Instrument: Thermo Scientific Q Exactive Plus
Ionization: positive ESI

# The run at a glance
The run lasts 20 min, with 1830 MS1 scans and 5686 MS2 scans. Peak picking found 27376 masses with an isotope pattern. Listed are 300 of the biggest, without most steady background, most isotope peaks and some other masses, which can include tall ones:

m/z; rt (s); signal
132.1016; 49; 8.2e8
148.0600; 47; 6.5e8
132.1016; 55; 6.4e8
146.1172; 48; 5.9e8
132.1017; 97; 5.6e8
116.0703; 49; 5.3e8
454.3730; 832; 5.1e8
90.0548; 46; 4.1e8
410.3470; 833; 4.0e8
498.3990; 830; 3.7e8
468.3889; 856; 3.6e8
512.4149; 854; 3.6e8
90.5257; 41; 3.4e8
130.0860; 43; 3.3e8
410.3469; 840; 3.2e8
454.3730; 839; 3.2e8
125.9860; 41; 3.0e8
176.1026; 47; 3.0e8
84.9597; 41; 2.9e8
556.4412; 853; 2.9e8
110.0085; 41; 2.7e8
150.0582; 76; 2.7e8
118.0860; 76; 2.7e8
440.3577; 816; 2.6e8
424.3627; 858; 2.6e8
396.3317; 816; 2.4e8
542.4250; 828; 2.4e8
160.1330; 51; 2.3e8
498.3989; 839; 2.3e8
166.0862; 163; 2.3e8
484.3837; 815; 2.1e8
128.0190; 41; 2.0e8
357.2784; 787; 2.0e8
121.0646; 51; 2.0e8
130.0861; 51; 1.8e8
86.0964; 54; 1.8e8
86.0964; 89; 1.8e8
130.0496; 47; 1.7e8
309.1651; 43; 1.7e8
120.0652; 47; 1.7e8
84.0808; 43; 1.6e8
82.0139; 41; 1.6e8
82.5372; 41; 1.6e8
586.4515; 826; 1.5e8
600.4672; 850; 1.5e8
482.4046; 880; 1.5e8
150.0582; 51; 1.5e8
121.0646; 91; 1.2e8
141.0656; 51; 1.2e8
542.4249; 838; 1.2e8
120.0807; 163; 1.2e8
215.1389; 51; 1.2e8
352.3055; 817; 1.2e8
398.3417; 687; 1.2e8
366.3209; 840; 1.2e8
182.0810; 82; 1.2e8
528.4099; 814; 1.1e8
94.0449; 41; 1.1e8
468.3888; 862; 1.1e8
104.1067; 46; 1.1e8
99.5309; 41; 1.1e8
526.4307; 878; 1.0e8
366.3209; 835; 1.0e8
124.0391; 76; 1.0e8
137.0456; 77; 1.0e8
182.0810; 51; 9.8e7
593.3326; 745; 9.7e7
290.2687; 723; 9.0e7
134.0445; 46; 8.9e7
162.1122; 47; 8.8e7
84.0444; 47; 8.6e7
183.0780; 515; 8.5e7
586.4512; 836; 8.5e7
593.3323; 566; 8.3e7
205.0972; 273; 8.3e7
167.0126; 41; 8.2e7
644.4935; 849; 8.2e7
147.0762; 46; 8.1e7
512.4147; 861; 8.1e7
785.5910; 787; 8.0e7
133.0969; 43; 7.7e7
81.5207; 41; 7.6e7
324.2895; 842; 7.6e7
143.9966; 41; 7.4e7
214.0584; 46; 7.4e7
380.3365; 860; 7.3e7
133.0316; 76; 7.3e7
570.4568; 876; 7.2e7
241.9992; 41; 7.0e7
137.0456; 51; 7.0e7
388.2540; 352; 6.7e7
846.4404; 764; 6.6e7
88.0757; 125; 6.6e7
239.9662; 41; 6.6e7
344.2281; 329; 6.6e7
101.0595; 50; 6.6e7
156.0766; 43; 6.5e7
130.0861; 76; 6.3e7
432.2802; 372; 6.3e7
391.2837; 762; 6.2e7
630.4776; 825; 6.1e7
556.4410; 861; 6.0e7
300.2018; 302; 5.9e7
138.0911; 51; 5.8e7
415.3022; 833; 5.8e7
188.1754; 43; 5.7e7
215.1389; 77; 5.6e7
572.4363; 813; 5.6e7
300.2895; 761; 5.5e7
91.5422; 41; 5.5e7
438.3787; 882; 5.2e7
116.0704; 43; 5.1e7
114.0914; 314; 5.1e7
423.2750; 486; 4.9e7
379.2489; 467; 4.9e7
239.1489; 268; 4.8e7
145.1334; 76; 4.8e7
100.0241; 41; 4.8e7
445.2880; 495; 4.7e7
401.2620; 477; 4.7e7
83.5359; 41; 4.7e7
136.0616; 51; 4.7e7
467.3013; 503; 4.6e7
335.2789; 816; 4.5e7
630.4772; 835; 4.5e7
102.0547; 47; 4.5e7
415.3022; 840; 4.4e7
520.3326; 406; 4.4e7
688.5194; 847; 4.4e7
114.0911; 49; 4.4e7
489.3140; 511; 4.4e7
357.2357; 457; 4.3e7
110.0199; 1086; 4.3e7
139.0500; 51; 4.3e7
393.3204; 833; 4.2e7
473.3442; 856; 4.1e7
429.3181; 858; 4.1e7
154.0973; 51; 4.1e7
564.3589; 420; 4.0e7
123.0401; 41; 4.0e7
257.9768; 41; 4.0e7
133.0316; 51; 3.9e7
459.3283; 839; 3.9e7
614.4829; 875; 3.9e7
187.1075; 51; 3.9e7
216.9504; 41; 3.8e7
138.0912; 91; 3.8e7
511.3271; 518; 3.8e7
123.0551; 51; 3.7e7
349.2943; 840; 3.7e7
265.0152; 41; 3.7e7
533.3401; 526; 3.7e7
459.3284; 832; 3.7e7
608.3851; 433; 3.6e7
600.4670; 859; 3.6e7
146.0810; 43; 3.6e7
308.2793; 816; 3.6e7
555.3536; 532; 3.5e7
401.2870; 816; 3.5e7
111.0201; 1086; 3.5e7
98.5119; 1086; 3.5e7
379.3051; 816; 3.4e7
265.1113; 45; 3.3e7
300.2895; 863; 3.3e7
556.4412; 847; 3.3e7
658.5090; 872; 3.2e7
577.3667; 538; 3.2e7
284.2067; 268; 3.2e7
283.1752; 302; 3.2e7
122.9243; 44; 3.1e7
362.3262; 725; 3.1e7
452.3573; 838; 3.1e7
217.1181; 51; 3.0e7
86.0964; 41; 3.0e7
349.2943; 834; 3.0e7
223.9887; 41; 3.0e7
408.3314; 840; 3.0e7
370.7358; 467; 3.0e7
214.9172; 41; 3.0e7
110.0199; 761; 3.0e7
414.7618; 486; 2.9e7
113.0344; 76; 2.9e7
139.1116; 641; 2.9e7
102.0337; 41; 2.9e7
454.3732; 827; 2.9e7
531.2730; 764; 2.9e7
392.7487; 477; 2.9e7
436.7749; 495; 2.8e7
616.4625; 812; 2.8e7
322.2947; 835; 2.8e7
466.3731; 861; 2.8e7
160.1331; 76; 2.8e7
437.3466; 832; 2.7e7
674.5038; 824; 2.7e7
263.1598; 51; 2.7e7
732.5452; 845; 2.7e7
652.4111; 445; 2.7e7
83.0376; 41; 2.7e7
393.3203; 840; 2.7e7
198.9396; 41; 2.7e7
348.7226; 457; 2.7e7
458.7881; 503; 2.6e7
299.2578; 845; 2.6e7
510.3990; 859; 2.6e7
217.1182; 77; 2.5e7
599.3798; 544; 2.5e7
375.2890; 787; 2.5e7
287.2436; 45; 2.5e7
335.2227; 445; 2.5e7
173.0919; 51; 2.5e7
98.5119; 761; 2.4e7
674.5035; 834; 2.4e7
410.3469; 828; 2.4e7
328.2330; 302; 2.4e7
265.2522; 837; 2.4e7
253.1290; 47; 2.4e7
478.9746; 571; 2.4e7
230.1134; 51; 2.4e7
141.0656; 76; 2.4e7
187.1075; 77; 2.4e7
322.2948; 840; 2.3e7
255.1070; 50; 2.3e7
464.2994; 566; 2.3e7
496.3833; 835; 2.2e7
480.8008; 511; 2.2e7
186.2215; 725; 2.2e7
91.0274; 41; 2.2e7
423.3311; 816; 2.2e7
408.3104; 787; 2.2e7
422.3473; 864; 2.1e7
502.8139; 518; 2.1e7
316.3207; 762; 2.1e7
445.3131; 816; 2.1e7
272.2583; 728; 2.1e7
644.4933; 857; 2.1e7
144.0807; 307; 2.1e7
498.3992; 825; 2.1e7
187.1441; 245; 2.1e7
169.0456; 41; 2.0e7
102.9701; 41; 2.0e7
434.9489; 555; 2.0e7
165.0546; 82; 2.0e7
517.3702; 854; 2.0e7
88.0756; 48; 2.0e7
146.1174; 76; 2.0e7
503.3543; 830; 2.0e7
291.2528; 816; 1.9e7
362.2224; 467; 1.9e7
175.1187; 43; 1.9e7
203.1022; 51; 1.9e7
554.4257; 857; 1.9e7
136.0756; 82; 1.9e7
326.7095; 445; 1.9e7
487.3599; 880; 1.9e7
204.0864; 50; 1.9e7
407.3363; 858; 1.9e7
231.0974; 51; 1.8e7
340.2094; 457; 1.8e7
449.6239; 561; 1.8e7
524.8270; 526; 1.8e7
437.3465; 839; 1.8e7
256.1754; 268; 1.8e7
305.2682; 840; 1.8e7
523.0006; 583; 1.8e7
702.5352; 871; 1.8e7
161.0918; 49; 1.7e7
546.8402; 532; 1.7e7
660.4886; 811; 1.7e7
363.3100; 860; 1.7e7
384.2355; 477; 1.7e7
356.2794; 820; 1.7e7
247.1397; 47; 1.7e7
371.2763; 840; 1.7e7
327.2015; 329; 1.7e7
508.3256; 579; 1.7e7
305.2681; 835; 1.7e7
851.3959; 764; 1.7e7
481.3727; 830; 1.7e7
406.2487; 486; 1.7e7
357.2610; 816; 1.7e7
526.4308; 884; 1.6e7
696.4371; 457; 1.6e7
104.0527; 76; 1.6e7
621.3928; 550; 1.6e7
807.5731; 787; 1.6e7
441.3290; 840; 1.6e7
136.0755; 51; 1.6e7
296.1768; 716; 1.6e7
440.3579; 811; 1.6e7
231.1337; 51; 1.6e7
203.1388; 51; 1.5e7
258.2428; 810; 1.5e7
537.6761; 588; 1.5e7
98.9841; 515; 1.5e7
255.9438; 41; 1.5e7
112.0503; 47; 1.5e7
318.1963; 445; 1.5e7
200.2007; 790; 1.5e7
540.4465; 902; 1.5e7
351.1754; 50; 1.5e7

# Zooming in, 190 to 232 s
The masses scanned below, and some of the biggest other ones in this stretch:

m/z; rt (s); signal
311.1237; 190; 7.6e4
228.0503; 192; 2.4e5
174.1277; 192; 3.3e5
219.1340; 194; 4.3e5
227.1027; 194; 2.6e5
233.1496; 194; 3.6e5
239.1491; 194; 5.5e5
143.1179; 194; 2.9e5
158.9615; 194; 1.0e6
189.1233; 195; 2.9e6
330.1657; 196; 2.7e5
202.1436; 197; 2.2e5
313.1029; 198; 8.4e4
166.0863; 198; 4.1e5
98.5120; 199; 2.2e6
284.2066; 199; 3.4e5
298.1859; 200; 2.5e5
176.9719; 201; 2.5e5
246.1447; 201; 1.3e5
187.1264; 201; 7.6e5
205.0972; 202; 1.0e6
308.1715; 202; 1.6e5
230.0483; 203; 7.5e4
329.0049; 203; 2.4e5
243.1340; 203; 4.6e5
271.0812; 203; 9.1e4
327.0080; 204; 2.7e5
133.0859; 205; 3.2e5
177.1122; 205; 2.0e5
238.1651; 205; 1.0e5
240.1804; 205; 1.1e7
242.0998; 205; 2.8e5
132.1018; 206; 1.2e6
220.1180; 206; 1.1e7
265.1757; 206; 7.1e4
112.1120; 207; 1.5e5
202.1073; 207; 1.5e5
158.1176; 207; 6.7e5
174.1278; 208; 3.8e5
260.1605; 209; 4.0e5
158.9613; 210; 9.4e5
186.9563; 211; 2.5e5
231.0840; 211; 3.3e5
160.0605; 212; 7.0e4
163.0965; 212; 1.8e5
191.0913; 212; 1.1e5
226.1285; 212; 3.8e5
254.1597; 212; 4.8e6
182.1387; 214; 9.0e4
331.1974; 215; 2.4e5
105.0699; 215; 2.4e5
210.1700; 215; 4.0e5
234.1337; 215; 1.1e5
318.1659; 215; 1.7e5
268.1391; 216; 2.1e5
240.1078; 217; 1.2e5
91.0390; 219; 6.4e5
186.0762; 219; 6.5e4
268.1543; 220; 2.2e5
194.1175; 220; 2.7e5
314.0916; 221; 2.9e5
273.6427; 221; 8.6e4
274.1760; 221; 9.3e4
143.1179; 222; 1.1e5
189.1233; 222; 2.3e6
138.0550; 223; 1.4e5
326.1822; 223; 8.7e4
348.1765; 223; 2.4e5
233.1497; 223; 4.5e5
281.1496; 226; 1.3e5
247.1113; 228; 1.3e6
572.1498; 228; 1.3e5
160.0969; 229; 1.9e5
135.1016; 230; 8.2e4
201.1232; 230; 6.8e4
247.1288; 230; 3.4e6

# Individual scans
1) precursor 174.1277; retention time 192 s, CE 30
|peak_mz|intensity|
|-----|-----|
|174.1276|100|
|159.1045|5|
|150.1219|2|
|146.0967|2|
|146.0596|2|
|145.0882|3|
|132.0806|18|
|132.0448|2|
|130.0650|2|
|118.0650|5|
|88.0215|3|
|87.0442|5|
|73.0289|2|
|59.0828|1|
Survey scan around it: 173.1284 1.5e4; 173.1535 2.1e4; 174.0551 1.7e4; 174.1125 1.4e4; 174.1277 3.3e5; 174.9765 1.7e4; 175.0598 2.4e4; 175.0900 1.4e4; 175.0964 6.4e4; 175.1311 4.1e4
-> [M+H]+ of C12H15N; best candidate, uncertain: 2,2,4-Trimethyl-1,2-dihydroquinoline, CC1=CC(C)(C)Nc2ccccc21. Likely class: Quinolines and derivatives.
Chance of each structure for C12H15N [M+H]+: 2,2,4-Trimethyl-1,2-dihydroquinoline, CC1=CC(C)(C)Nc2ccccc21 (0.63); none of these (0.37)
Peak formulas, by exact mass: 118.0650 C8H8N+ (loss of C4H8); 130.0650 C9H8N+ (loss of C3H8); 132.0806 C9H10N+ (loss of C3H6); 145.0882 C10H11N+•; 146.0967 C10H12N+ (loss of C2H4); 159.1045 C11H13N+•; 174.1276 precursor

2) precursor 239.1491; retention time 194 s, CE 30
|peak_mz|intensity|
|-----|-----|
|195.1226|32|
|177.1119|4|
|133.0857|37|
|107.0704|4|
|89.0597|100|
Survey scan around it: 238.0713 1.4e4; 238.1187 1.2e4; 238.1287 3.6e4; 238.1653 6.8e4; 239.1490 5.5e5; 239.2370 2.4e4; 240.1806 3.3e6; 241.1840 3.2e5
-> Likely pentaethylene glycol, OCCOCCOCCOCCOCCO (C10H22O6, [M+H]+).
Chance of each structure for C10H22O6 [M+H]+: pentaethylene glycol, OCCOCCOCCOCCOCCO (0.89); none of these (0.11)
Peak formulas, by exact mass: 89.0597 C4H9O2+ from *CCOCCO; 107.0704 C4H11O3+ from *OCCOCCO; 177.1119 C8H17O4+ from *CCOCCOCCOCCO; 195.1226 C8H19O5+ (loss of C2H4O)

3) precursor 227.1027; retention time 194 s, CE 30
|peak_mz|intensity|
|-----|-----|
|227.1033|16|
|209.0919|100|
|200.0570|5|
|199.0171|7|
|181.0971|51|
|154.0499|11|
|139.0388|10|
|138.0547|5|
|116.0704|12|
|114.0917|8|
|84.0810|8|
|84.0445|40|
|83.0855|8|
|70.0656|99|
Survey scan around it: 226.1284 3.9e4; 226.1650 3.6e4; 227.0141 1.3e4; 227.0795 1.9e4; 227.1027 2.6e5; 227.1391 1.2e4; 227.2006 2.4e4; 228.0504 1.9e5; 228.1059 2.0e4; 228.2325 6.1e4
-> [M+H]+ of C10H14N2O4; a weak lead is Cyclo(Pro-Glu), O=C(O)CCC1NC(=O)C2CCCN2C1=O or something close to it.
Peak formulas, by exact mass: 70.0656 C4H8N+; 83.0855 C6H11+; 84.0445 C4H6NO+; 84.0810 C5H10N+; 114.0917 C6H12NO+; 116.0704 C5H10NO2+; 138.0547 C7H8NO2+ (loss of C3H7NO2); 139.0388 C7H7O3+ (loss of C3H8N2O); 154.0499 C7H8NO3+ (loss of C3H7NO); 181.0971 C9H13N2O2+ (loss of CH2O2); 209.0919 C10H13N2O3+ (loss of H2O); 227.1033 precursor

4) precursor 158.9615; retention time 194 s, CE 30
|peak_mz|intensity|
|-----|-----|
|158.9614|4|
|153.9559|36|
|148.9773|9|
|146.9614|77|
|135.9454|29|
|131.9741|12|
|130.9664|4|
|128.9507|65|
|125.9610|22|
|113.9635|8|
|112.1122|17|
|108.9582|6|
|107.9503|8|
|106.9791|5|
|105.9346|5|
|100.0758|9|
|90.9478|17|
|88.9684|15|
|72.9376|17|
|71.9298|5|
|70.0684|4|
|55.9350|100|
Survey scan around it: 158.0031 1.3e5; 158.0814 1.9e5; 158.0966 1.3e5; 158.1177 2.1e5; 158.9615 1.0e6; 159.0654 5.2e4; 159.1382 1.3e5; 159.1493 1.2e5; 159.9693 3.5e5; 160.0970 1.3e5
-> Reads as salt cluster ion.

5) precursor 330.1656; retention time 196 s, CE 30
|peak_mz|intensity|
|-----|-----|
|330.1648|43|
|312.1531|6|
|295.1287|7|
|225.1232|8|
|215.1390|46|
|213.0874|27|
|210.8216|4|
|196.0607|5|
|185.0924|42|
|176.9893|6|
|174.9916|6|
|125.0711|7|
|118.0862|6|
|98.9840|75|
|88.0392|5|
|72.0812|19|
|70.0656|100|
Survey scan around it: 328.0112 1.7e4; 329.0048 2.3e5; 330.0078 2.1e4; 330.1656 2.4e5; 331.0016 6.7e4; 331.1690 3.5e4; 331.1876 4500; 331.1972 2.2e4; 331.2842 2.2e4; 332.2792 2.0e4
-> [M+H]+ of C14H23N3O6; a weak lead is Asp-Pro-Val, CC(C)C(NC(=O)C1CCCN1C(=O)C(N)CC(=O)O)C(=O)O or something close to it.
Peak formulas, by exact mass: 70.0656 C4H8N+; 72.0812 C4H10N+; 88.0392 C3H6NO2+; 118.0862 C5H12NO2+; 125.0711 C6H9N2O+; 185.0924 C8H13N2O3+; 196.0607 C9H10NO4+; 213.0874 C9H13N2O4+; 215.1390 C10H19N2O3+; 225.1232 C11H17N2O3+; 295.1287 C14H19N2O5+ (loss of H2O + NH3); 330.1648 precursor

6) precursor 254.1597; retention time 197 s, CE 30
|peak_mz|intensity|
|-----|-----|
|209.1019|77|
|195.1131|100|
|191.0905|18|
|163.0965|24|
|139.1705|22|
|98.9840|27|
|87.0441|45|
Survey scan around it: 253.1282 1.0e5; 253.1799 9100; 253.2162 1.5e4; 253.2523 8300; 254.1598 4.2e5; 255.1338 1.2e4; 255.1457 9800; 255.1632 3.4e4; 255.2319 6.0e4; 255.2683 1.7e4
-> Neutral losses: C2H7N to 209.1019, C3H9NO2 to 163.0965.

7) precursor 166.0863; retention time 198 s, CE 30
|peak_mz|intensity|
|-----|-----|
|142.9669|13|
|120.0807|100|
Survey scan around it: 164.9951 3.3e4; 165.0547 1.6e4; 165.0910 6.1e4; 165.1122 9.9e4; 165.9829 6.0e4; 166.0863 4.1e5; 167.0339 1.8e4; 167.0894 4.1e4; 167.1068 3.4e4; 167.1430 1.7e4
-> [M+H]+ of C9H11NO2; best candidate, uncertain: Phenylalanine, NC(Cc1ccccc1)C(=O)O.
Chance of each structure for C9H11NO2 [M+H]+: Phenylalanine, NC(Cc1ccccc1)C(=O)O (0.56); none of these (0.44)
Peak formulas, by exact mass: 120.0807 C8H10N+ (loss of CH2O2)

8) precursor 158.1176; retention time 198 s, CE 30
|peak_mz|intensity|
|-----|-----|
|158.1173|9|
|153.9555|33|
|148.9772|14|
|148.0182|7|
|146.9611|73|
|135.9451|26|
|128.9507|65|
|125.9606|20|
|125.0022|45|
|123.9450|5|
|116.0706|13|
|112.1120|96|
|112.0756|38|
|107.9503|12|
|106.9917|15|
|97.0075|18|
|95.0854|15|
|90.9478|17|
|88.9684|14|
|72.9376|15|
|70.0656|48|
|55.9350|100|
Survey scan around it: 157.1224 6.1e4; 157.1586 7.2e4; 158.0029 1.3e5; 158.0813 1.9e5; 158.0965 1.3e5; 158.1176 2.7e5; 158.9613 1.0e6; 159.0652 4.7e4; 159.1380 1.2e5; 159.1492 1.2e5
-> The ion is C8H16NO2+. A better scan would help confirm this. Some main peaks are unassigned, so the spectrum may be mixed. The spectrum may be mixed.

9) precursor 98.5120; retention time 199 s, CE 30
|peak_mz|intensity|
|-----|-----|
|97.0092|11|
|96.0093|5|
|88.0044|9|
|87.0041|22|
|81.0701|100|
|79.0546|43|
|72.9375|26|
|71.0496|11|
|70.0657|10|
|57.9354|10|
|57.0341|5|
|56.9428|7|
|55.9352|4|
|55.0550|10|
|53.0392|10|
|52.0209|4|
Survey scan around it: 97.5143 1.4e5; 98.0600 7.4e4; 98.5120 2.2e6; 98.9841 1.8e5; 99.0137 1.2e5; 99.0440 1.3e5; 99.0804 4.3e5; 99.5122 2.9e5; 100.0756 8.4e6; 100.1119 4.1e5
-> Unassigned.

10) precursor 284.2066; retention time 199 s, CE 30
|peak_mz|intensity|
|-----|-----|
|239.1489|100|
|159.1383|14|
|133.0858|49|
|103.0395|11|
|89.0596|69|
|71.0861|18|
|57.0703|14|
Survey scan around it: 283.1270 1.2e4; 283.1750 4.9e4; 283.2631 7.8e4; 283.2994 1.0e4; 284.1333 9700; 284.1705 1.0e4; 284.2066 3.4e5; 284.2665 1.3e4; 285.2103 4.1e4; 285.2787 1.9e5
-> Likely formula C12H26O6 ([M+NH4]+, ion C12H30NO6+). A better scan would help confirm this.
Chance of each structure for C12H26O6 [M+NH4]+: 3,6,9,12,15-Pentaoxaheptadecan-1-ol, CCOCCOCCOCCOCCOCCO (0.49); none of these (0.51)
Peak formulas, by exact mass: 57.0703 C4H9+; 71.0861 C5H11+; 89.0596 C4H9O2+; 103.0395 C4H7O3+; 159.1383 C9H19O2+; 239.1489 C10H23O6+ (loss of C2H7N)

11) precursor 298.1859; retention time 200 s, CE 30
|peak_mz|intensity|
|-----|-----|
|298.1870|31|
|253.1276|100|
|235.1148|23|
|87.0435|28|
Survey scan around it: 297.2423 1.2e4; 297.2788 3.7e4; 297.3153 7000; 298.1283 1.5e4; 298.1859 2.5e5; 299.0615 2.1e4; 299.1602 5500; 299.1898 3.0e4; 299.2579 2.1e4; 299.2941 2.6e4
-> Likely formula C12H24O7 ([M+NH4]+, ion C12H28NO7+). A better scan would help confirm this.
Chance of each structure for C12H24O7 [M+NH4]+: CCOC(=O)COCCOCCOCCOCCO (0.43); none of these (0.57)
Peak formulas, by exact mass: 87.0435 C4H7O2+; 253.1276 C10H21O7+ (loss of C2H7N); 298.1870 precursor

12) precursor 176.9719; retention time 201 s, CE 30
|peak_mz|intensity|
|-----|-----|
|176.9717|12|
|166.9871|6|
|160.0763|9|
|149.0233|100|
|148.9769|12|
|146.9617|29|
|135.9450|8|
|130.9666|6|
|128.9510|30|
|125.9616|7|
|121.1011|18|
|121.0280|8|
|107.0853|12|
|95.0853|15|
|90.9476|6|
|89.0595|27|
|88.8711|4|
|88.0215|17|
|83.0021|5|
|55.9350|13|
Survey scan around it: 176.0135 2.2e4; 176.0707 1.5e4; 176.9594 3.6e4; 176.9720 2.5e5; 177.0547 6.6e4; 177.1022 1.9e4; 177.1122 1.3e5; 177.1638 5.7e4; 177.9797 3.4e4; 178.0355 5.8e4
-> Reads as inorganic or metal-containing ion. The spectrum may be mixed.

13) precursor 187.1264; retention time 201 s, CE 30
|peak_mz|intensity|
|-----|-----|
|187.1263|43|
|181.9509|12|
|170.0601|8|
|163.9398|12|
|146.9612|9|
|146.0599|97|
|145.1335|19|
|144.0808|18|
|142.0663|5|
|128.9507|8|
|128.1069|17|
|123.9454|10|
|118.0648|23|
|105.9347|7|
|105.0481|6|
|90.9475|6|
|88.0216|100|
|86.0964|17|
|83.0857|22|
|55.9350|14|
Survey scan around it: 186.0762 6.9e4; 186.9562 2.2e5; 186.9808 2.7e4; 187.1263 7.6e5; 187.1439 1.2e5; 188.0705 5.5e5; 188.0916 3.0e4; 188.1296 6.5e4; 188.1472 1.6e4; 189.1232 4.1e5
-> The ion is C9H19N2S+. A better scan would help confirm this. Some main peaks are unassigned, so the spectrum may be mixed.

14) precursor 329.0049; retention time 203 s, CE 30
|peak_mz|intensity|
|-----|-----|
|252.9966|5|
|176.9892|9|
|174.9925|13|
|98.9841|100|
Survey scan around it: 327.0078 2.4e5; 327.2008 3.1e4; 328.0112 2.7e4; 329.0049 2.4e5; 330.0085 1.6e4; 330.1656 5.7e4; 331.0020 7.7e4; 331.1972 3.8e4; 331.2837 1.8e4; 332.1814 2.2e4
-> Ion formula probably C9H19Cl3O4P+. The selected precursor is its M+2 isotope peak.

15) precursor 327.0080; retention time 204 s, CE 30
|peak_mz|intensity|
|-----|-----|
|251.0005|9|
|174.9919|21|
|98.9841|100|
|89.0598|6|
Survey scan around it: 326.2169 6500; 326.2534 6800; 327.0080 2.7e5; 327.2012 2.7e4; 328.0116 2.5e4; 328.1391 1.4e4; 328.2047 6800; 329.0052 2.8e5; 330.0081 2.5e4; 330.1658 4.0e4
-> Ion formula probably C9H19Cl3O4P+.
Chance of each structure for C9H18Cl3O4P [M+H]+: Tris(2-chloropropyl) phosphate, CC(Cl)COP(=O)(OCC(C)Cl)OCC(C)Cl (0.19); Tris(1-chloro-2-propyl)phosphate, CC(CCl)OP(=O)(OC(C)CCl)OC(C)CCl (0.17); bis(1-chloropropan-2-yl) 2-chloropropyl phosphate, CC(Cl)COP(=O)(OC(C)CCl)OC(C)CCl (0.06); 1-chloropropan-2-yl bis(2-chloropropyl) phosphate, CC(Cl)COP(=O)(OCC(C)Cl)OC(C)CCl (0.04); Tris(3-chloropropyl) phosphate, O=P(OCCCCl)(OCCCCl)OCCCCl (0.04); none of these (0.50)

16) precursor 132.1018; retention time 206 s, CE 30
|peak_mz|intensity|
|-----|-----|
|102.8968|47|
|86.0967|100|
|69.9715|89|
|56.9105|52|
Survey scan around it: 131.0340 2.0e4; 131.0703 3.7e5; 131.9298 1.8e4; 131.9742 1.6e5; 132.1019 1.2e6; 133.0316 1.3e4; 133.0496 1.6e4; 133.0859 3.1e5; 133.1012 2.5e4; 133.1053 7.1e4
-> The ion is C6H14NO2+. May be an in-source fragment. Some main peaks are unassigned, so the spectrum may be mixed.

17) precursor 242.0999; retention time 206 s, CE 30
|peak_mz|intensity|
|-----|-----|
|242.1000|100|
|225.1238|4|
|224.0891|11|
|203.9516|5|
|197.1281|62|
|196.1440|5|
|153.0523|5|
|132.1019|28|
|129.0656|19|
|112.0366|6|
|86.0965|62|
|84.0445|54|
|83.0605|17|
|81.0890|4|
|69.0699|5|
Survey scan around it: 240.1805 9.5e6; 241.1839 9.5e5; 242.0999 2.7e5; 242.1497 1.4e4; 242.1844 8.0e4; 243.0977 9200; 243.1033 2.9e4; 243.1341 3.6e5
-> The ion is C9H17NNaO5+.
Peak formulas, by exact mass: 69.0699 C5H9+; 84.0445 C4H6NO+; 86.0965 C5H12N+; 112.0366 C3H7NNaO2+; 132.1019 C6H14NO2+; 153.0523 C6H10NaO3+ (loss of C3H7NO2); 224.0891 C9H15NNaO4+ (loss of H2O); 242.1000 precursor

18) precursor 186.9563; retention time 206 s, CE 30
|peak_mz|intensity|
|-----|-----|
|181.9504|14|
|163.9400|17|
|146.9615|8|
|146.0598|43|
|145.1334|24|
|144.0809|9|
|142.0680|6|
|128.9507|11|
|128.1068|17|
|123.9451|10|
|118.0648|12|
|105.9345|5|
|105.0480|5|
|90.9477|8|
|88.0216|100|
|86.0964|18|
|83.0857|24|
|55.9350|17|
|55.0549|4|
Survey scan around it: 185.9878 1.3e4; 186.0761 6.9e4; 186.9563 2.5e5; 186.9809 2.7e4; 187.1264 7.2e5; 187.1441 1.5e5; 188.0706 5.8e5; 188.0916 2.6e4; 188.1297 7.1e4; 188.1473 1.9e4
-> Likely iron adduct ion: FeC4H5NO4+. A better scan would help confirm this. The spectrum may be mixed.

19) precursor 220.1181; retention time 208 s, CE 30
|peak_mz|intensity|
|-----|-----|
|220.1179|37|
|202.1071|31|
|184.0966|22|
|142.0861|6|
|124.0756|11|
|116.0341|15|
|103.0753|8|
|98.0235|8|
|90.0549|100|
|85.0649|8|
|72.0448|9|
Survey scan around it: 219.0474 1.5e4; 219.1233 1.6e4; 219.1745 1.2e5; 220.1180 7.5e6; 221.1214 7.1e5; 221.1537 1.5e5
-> Putatively pantothenic acid (C9H17NO5, [M+H]+): OCC(C)(C)C(O)C(=O)NCCC(=O)O.
Peak formulas, by exact mass: 72.0448 C3H6NO+; 85.0649 C5H9O+; 90.0549 C3H8NO2+; 98.0235 C4H4NO2+; 103.0753 C5H11O2+ from *C(O)C(C)(C)CO; 116.0341 C4H6NO3+ from *C(=O)NCCC(=O)O; 124.0756 C7H10NO+; 142.0861 C7H12NO2+ (loss of C2H6O3); 184.0966 C9H14NO3+ (loss of 2 H2O); 202.1071 C9H16NO4+ (loss of H2O); 220.1179 precursor

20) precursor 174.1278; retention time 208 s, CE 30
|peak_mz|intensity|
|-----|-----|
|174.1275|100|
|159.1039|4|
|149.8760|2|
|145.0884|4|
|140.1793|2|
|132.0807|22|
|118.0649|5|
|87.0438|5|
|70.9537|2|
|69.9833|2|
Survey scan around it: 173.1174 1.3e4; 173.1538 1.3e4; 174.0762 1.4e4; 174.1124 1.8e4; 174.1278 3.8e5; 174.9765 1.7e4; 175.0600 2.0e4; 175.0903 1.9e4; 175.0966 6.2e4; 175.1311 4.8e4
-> [M+H]+ of C12H15N; best candidate, uncertain: 2,2,4-Trimethyl-1,2-dihydroquinoline, CC1=CC(C)(C)Nc2ccccc21.
Chance of each structure for C12H15N [M+H]+: 2,2,4-Trimethyl-1,2-dihydroquinoline, CC1=CC(C)(C)Nc2ccccc21 (0.63); none of these (0.37)
Peak formulas, by exact mass: 118.0649 C8H8N+ (loss of C4H8); 132.0807 C9H10N+ (loss of C3H6); 145.0884 C10H11N+•; 159.1039 C11H13N+•; 174.1275 precursor

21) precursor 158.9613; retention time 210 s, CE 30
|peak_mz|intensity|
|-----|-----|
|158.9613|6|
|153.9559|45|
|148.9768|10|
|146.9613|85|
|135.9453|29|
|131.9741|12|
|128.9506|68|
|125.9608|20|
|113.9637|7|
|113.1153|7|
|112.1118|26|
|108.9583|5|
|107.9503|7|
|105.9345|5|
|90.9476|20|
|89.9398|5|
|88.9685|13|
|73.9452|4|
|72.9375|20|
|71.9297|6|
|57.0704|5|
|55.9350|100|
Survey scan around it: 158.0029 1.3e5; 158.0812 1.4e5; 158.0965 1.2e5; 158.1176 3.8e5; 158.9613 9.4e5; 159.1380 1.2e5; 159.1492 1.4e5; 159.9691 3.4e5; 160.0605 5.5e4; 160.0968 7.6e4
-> Reads as salt cluster ion.

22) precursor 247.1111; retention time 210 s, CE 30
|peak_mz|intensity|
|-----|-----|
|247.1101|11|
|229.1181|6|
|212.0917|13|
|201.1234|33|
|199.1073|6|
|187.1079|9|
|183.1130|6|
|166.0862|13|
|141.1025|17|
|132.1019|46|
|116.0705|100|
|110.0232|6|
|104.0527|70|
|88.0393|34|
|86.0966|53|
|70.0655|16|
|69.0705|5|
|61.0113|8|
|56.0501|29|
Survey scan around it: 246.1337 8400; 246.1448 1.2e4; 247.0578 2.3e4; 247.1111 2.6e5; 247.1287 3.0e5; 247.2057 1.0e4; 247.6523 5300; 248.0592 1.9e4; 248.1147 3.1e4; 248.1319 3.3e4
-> [M+H]+ of C10H18N2O3S; a weak lead is Methionylproline, CSCCC(N)C(=O)N1CCCC1C(=O)O or something close to it. Likely class: Carboxylic acids and derivatives. The spectrum may be mixed.
Peak formulas, by exact mass: 56.0501 C3H6N+; 61.0113 C2H5S+; 69.0705 C5H9+; 70.0655 C4H8N+; 86.0966 C5H12N+; 88.0393 C3H6NO2+; 104.0527 C4H10NS+; 110.0232 C5H4NO2+; 116.0705 C5H10NO2+; 132.1019 C6H14NO2+; 141.1025 C7H13N2O+; 166.0862 C9H12NO2+; 183.1130 C9H15N2O2+ (loss of CH4OS); 187.1079 C8H15N2O3+ (loss of C2H4S); 199.1073 C9H15N2O3+ (loss of CH4S); 201.1234 C9H17N2O3+ (loss of CH2S); 247.1101 precursor

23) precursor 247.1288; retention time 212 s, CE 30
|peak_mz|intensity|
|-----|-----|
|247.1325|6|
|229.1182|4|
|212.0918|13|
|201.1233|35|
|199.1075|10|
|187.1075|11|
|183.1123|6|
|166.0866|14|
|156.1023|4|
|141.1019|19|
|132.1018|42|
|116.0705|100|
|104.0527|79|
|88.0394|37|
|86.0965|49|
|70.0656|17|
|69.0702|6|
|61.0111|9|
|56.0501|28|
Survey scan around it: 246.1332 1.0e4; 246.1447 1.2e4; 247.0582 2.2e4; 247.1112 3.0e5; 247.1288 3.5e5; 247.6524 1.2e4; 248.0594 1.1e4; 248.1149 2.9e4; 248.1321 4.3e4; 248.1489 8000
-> [M+H]+ of C10H18N2O5; a weak lead is Asp-Ile, CCC(C)C(NC(=O)C(N)CC(=O)O)C(=O)O or something close to it. The spectrum may be mixed.
Peak formulas, by exact mass: 56.0501 C3H6N+; 69.0702 C5H9+; 70.0656 C4H8N+; 86.0965 C5H12N+; 88.0394 C3H6NO2+; 116.0705 C5H10NO2+; 132.1018 C6H14NO2+; 141.1019 C7H13N2O+; 156.1023 C8H14NO2+ (loss of C2H5NO3); 166.0866 C9H12NO2+; 183.1123 C9H15N2O2+ (loss of CH2O2 + H2O); 187.1075 C8H15N2O3+ (loss of C2H4O2); 199.1075 C9H15N2O3+ (loss of CH4O2); 201.1233 C9H17N2O3+ (loss of CH2O2); 212.0918 C10H14NO4+ (loss of H2O + NH3); 229.1182 C10H17N2O4+ (loss of H2O)

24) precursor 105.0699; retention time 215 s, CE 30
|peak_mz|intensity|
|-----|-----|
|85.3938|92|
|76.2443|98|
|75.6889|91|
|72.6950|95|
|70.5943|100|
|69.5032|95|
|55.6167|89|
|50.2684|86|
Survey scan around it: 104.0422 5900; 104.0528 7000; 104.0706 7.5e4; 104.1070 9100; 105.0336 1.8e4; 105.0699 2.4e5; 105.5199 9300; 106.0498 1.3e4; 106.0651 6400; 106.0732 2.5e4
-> Ion formula probably C8H9+. May be an in-source fragment. Some main peaks are unassigned, so the spectrum may be mixed.

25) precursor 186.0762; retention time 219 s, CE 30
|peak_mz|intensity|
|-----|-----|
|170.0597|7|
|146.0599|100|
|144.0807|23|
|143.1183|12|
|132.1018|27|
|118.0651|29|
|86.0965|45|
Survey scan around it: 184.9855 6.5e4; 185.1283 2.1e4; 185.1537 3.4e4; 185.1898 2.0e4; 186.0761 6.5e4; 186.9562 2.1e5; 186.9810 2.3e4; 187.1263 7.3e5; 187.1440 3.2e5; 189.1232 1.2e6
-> The ion is C8H12NO4+. Another ion of the same compound would help confirm this. Some main peaks are unassigned, so the spectrum may be mixed.

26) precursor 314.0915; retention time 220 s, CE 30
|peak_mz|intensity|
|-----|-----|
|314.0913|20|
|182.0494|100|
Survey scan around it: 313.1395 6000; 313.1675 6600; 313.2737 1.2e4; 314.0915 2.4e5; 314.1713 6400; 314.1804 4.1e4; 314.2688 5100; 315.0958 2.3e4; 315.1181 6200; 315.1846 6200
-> Likely CSc1nc(N)c2ncn(C3OC(CO)C(O)C3O)c2n1 or a close isomer (C11H15N5O4S, [M+H]+).
Chance of each structure for C11H15N5O4S [M+H]+: CSc1nc(N)c2ncn(C3OC(CO)C(O)C3O)c2n1 (0.49); none of these (0.51)
Peak formulas, by exact mass: 182.0494 C6H8N5S+; 314.0913 precursor

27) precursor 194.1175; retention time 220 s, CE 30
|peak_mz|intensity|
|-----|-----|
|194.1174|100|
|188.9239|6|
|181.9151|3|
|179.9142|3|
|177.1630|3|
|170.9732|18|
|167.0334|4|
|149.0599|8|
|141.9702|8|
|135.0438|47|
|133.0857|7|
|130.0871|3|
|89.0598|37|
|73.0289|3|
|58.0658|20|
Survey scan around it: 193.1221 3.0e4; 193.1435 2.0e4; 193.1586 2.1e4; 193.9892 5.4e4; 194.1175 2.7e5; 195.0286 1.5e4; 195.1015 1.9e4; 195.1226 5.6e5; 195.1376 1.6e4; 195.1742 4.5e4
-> Neutral losses: C2H7N to 149.0599, C3H9N to 135.0438. Fragments with one fitting formula: 89.0598 C4H9O2+, 73.0289 C3H5O2+, 58.0658 C3H8N+. Often a marker: 89.0598 (polyethylene glycol unit); isomers are possible.

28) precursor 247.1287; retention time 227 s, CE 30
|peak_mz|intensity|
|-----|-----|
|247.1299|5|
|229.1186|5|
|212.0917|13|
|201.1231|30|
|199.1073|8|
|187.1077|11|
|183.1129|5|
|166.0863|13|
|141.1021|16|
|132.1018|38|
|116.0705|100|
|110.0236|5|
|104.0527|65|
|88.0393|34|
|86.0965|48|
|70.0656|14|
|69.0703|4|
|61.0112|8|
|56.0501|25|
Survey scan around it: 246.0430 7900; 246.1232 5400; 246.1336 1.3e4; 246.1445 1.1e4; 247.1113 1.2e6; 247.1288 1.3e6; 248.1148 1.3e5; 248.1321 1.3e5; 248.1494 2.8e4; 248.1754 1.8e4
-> [M+H]+ of C10H18N2O5; a weak lead is Asp-Ile, CCC(C)C(NC(=O)C(N)CC(=O)O)C(=O)O or something close to it.
Peak formulas, by exact mass: 56.0501 C3H6N+; 69.0703 C5H9+; 70.0656 C4H8N+; 86.0965 C5H12N+; 88.0393 C3H6NO2+; 110.0236 C5H4NO2+; 116.0705 C5H10NO2+; 132.1018 C6H14NO2+; 141.1021 C7H13N2O+; 166.0863 C9H12NO2+; 183.1129 C9H15N2O2+ (loss of CH2O2 + H2O); 187.1077 C8H15N2O3+ (loss of C2H4O2); 199.1073 C9H15N2O3+ (loss of CH4O2); 201.1231 C9H17N2O3+ (loss of CH2O2); 212.0917 C10H14NO4+ (loss of H2O + NH3); 229.1186 C10H17N2O4+ (loss of H2O); 247.1299 precursor

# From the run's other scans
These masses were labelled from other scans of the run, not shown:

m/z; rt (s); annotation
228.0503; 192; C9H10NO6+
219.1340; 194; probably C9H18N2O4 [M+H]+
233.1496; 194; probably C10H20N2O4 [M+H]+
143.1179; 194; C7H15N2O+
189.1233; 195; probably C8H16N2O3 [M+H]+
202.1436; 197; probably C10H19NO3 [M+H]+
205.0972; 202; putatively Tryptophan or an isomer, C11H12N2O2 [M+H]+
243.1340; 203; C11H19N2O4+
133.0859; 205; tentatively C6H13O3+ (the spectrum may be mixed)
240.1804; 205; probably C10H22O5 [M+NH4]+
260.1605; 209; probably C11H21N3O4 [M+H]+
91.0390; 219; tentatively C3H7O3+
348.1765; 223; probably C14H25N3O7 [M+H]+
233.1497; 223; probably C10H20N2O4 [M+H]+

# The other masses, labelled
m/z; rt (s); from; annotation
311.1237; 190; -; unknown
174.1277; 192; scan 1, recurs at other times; tentatively 2,2,4-Trimethyl-1,2-dihydroquinoline, C12H15N [M+H]+, usually a lab contaminant (perhaps background, or a peak's tail)
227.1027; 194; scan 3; tentatively Cyclo(Pro-Glu) or an isomer, C10H14N2O4 [M+H]+
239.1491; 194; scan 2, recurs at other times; likely pentaethylene glycol, C10H22O6 [M+H]+, usually a lab contaminant (perhaps background, or a peak's tail)
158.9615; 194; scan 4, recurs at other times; probably a salt cluster ion (perhaps background, or a peak's tail)
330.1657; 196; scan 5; tentatively Asp-Pro-Val or an isomer, C14H23N3O6 [M+H]+
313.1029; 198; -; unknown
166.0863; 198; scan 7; tentatively Phenylalanine, C9H11NO2 [M+H]+
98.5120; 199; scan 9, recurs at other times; unknown (perhaps background, or a peak's tail)
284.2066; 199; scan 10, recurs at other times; probably C12H26O6 [M+NH4]+ (perhaps background, or a peak's tail)
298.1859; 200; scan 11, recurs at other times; probably C12H24O7 [M+NH4]+ (perhaps background, or a peak's tail)
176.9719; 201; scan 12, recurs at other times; probably an inorganic or metal-containing ion (perhaps background, or a peak's tail)
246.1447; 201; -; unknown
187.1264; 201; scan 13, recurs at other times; probably C9H19N2S+ (the spectrum may be mixed) (perhaps background, or a peak's tail)
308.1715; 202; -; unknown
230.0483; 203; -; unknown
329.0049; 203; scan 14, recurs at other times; perhaps an isotope peak of C9H19Cl3O4P+ (perhaps background, or a peak's tail)
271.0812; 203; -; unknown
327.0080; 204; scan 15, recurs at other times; tentatively C9H19Cl3O4P+ (perhaps background, or a peak's tail)
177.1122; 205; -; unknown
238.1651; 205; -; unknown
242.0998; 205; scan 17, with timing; probably [M+Na]+ of the molecule that gives 220.1180 (putatively pantothenic acid)
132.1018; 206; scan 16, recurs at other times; probably C6H14NO2+ (the spectrum may be mixed) (perhaps background, or a peak's tail)
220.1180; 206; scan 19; putatively pantothenic acid, C9H17NO5 [M+H]+
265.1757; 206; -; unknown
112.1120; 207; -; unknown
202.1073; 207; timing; probably [M+H-H2O]+ of the molecule that gives 220.1180 (putatively pantothenic acid)
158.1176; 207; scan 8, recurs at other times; probably C8H16NO2+ (the spectrum may be mixed) (perhaps background, or a peak's tail)
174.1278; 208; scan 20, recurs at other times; tentatively 2,2,4-Trimethyl-1,2-dihydroquinoline, C12H15N [M+H]+, usually a lab contaminant (perhaps background, or a peak's tail)
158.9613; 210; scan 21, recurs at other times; probably a salt cluster ion (perhaps background, or a peak's tail)
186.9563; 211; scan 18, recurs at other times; probably an iron adduct ion (perhaps background, or a peak's tail)
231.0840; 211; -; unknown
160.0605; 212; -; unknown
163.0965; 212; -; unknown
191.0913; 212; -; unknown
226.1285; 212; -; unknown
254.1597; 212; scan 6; unknown
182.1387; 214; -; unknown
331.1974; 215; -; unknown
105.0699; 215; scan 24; tentatively C8H9+ (the spectrum may be mixed)
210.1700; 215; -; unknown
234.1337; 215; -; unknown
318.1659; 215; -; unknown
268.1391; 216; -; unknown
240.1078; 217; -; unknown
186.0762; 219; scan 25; probably C8H12NO4+ (the spectrum may be mixed)
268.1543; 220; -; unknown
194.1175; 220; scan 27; unknown
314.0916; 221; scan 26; likely CSc1nc(N)c2ncn(C3OC(CO)C(O)C3O)c2n1 or an isomer, C11H15N5O4S [M+H]+
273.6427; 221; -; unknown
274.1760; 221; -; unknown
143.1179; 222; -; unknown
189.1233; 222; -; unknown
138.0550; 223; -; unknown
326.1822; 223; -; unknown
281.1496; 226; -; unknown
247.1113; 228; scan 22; tentatively Methionylproline or an isomer, C10H18N2O3S [M+H]+ (the spectrum may be mixed)
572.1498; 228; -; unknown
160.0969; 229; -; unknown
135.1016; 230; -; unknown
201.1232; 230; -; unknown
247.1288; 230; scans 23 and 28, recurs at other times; tentatively Asp-Ile or an isomer, C10H18N2O5 [M+H]+ (the spectrum may be mixed) (perhaps background, or a peak's tail)

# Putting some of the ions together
- At 206 s, 3 masses probably come from one molecule, putatively pantothenic acid (C9H17NO5): 220.1180 [M+H]+, 242.0998 [M+Na]+ and 202.1073 [M+H-H2O]+.